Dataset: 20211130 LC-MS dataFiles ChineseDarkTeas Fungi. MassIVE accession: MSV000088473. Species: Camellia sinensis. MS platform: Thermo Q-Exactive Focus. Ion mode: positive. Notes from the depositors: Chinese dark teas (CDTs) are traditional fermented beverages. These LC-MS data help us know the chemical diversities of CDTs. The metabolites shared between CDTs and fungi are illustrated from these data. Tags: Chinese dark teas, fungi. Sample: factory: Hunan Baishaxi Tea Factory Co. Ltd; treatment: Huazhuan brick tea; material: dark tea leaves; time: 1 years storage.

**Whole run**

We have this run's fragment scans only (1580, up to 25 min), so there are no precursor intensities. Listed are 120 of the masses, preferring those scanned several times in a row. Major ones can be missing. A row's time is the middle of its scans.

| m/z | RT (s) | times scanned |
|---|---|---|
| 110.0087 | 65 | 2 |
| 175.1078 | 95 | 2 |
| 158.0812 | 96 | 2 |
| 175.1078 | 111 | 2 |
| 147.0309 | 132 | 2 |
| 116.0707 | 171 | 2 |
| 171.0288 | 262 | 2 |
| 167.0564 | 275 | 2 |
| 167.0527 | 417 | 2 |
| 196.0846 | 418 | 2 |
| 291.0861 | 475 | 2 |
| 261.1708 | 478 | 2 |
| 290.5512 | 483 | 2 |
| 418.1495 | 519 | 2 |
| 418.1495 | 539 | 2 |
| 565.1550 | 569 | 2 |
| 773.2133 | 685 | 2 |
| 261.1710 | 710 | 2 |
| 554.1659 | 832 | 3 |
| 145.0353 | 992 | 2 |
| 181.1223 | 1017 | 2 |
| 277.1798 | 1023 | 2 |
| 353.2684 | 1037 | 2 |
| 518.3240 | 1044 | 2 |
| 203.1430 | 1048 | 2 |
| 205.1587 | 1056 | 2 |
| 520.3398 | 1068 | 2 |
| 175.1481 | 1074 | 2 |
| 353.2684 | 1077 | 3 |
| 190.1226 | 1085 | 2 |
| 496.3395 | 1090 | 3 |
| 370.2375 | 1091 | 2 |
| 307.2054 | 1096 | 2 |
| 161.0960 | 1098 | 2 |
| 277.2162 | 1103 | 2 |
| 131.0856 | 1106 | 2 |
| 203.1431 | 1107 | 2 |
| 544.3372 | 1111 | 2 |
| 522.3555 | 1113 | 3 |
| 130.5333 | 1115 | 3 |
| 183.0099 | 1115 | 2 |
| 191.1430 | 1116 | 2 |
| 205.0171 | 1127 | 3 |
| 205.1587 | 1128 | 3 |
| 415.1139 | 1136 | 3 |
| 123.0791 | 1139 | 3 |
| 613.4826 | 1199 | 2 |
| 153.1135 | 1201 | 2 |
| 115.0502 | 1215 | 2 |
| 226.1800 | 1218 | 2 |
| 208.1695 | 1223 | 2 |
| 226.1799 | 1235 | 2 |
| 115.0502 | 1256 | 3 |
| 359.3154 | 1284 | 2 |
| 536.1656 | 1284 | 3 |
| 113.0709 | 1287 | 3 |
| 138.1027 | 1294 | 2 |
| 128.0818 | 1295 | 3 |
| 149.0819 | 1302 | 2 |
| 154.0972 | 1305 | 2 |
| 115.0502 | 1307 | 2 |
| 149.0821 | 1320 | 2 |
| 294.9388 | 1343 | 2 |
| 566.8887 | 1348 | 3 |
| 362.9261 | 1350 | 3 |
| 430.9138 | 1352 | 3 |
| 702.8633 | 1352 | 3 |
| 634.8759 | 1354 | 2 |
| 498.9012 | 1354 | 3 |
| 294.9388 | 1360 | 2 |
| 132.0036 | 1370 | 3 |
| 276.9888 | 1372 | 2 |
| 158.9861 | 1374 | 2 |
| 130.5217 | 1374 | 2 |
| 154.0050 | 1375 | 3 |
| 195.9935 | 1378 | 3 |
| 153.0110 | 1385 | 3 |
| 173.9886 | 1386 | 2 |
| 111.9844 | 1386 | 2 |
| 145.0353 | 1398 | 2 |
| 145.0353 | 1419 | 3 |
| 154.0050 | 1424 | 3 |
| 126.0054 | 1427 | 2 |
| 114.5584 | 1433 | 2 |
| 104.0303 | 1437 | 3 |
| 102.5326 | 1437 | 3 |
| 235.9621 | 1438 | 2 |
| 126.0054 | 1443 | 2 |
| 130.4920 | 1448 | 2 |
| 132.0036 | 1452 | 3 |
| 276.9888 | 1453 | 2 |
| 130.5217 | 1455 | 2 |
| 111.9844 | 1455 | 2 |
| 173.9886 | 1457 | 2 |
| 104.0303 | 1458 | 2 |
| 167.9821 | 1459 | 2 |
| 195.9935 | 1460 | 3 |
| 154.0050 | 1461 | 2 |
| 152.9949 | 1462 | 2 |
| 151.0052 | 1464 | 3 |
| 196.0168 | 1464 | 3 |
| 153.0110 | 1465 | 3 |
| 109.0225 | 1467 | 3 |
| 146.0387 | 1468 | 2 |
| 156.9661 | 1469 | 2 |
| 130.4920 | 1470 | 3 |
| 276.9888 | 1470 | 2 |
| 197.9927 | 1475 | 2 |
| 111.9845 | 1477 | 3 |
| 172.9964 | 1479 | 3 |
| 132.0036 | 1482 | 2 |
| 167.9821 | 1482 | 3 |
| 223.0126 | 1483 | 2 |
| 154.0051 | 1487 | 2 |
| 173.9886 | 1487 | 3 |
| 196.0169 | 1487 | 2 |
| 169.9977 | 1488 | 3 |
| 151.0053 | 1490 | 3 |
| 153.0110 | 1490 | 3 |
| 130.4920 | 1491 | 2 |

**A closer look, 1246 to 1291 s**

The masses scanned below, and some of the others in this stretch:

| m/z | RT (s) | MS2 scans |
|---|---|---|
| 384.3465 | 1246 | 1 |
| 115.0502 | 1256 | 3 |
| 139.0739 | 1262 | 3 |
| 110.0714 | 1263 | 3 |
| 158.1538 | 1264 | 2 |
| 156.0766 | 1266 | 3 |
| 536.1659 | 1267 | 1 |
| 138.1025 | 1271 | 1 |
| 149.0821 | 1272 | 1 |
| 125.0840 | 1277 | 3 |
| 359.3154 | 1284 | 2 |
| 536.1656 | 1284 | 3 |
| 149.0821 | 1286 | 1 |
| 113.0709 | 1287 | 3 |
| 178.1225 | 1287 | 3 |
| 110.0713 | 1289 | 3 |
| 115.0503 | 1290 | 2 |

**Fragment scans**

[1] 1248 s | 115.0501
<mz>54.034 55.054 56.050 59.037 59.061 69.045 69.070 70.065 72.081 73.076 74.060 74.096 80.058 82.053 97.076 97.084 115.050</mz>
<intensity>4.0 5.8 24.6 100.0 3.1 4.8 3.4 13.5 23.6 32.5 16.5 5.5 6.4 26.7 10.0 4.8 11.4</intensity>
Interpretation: Tentative composition C4H7N2O2+.
Peak assignments:
- m/z 56.050 C3H6N+
- m/z 69.045 C3H5N2+
- m/z 115.050 C4H7N2O2+ precursor

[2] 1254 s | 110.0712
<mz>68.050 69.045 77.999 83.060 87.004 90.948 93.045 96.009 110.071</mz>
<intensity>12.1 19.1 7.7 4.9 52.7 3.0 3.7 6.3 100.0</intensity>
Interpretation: Tentative composition C5H8N3+.

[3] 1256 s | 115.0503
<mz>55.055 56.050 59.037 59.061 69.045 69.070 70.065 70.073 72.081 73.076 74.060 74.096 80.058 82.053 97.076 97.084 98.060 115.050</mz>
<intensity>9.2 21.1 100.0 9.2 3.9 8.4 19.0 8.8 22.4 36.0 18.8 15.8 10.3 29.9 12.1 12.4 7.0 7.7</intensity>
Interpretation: Tentative composition C4H7N2O2+.

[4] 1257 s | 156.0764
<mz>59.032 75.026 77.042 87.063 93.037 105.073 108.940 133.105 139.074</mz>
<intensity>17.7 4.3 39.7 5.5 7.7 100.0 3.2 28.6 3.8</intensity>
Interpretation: Tentative composition C6H10N3O2+. Much of the strong signal is not assigned to this ion.

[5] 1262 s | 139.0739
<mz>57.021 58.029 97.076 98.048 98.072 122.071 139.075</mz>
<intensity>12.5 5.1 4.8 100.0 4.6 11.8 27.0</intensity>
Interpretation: Small ions: 122.071 C6H8N3+.

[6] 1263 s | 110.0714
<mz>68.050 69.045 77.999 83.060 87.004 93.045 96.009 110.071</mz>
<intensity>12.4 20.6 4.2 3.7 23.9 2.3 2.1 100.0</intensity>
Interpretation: The ion is C5H8N3+.
Peak assignments:
- m/z 68.050 C4H6N+
- m/z 69.045 C3H5N2+
- m/z 83.060 C4H7N2+
- m/z 93.045 C5H5N2+
- m/z 110.071 C5H8N3+ precursor

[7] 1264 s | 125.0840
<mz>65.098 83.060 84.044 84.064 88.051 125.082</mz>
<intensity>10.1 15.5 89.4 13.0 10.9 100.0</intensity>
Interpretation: Small ions: 84.044 C4H6NO+, 83.060 C4H7N2+. Often a marker: 84.044 (glutamate or glutamine fragment); isomers are possible.

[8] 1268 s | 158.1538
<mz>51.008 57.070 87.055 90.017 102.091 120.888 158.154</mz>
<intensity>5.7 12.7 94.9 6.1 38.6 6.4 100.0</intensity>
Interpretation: C9H20NO+; most likely C9H19NO as [M+H]+. No structure assigned.

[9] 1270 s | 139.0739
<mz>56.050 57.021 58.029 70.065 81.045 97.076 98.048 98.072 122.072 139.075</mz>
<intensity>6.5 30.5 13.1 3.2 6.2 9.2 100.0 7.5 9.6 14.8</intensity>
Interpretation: Small ions: 122.072 C6H8N3+, 98.072 C4H8N3+, 97.076 C5H9N2+, 81.045 C4H5N2+.

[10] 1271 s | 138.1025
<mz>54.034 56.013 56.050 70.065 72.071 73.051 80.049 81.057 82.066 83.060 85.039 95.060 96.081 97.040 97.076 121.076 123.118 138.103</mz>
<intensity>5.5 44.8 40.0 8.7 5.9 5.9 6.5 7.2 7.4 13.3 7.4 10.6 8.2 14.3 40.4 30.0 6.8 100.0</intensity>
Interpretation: The ion is C7H12N3+.
Peak assignments:
- m/z 54.034 C3H4N+
- m/z 56.050 C3H6N+
- m/z 70.065 C4H8N+
- m/z 80.049 C5H6N+
- m/z 82.066 C5H8N+
- m/z 83.060 C4H7N2+
- m/z 95.060 C5H7N2+
- m/z 96.081 C6H10N+
- m/z 97.076 C5H9N2+
- m/z 121.076 C7H9N2+
- m/z 138.103 C7H12N3+ precursor

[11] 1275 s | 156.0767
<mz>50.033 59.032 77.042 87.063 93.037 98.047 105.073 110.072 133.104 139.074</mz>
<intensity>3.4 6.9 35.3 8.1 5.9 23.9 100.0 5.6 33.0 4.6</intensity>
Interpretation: Tentative composition C6H10N3O2+. This scan alone may not settle the call. Much of the strong signal is not assigned to this ion.

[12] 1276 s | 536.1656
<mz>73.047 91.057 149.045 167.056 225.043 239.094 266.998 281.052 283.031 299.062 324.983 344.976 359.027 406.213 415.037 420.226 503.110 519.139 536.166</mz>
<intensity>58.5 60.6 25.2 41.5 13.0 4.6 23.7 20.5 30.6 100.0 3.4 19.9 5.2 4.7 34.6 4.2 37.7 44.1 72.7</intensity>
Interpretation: Precursor loses NH3 to 519.139. Small ions: 149.045 C5H9O5+.

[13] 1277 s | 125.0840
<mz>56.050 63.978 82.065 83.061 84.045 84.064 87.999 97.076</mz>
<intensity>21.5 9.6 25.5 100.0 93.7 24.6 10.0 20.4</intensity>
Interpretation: Small ions: 97.076 C5H9N2+, 84.045 C4H6NO+, 83.061 C4H7N2+, 82.065 C5H8N+, 56.050 C3H6N+. Often a marker: 84.045 (glutamate or glutamine fragment); isomers are possible.

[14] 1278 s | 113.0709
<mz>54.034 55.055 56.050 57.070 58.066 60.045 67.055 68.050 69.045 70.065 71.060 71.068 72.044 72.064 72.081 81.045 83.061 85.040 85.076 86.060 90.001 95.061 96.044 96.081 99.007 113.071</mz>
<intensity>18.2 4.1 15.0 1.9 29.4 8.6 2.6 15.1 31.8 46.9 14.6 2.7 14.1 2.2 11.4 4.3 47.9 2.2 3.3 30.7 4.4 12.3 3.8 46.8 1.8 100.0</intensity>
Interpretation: C5H9N2O+; most likely C5H8N2O as [M+H]+. No structure assigned.
Peak assignments:
- m/z 54.034 C3H4N+
- m/z 55.055 C4H7+
- m/z 56.050 C3H6N+
- m/z 57.070 C4H9+
- m/z 58.066 C3H8N+
- m/z 60.045 C2H6NO+
- m/z 68.050 C4H6N+
- m/z 69.045 C3H5N2+
- m/z 70.065 C4H8N+
- m/z 71.060 C3H7N2+
- m/z 72.044 C3H6NO+
- m/z 81.045 C4H5N2+
- m/z 83.061 C4H7N2+
- m/z 85.040 C3H5N2O+
- m/z 85.076 C4H9N2+
- m/z 86.060 C4H8NO+
- m/z 95.061 C5H7N2+
- m/z 96.044 C5H6NO+
- m/z 113.071 C5H9N2O+ precursor
Possible structures for C5H8N2O [M+H]+ (probability):
- 0.06 3-(2-oxoethylamino)propanenitrile, N#CCCNCC=O
- 0.06 2H-pyrimidin-1-ylmethanol, OCN1C=CC=NC1
- 0.88 other

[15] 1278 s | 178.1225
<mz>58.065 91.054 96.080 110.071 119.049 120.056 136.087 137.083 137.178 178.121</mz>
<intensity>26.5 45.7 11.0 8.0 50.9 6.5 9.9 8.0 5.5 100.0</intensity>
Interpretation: Precursor loses C3H9N to 119.049. Tentative formulas, best first: C11H16NO+ 0.80. If right, neutral C11H15NO, [M+H]+. Under C11H16NO+: peaks explained: 119.049 C8H7O+, 96.080 C6H10N+, 91.054 C7H7+, 58.065 C3H8N+.

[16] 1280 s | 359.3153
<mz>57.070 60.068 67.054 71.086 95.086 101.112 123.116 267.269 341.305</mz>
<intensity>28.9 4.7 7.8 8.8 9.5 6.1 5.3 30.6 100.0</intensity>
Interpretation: Likely the lipid MG 18:0 (C21H42O4, [M+H]+).
Peak assignments:
- m/z 57.070 C4H9+
- m/z 67.054 C5H7+
- m/z 71.086 C5H11+
- m/z 95.086 C7H11+
- m/z 267.269 C18H35O+
- m/z 341.305 C21H41O3+

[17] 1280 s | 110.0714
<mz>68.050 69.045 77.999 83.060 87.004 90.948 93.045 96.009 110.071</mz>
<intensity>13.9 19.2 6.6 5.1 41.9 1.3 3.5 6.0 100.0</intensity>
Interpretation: Tentative composition C5H8N3+.

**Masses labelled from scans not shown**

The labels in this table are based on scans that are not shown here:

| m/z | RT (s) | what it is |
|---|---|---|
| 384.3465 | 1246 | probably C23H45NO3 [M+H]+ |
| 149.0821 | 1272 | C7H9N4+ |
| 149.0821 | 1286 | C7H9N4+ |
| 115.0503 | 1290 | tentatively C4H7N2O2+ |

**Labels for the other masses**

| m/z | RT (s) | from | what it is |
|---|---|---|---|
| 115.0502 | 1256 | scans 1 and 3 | tentatively C4H7N2O2+ |
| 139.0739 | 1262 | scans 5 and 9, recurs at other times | no label (perhaps background, or a peak's tail) |
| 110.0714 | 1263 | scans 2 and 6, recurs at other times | tentatively C5H8N3+ (perhaps background, or a peak's tail) |
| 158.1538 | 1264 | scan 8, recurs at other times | probably C9H19NO [M+H]+ (perhaps background, or a peak's tail) |
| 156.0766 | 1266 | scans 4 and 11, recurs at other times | tentatively C6H10N3O2+ (the spectrum may be mixed) (perhaps background, or a peak's tail) |
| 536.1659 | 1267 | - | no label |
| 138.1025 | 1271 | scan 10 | C7H12N3+ |
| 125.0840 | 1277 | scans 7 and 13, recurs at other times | no label (perhaps background, or a peak's tail) |
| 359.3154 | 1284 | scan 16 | likely MG 18:0, C21H42O4 [M+H]+ |
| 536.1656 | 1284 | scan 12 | no label |
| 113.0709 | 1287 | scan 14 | probably C5H8N2O [M+H]+ |
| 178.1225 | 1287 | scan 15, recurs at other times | no label (perhaps background, or a peak's tail) |
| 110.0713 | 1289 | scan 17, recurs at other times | tentatively C5H8N3+ (perhaps background, or a peak's tail) |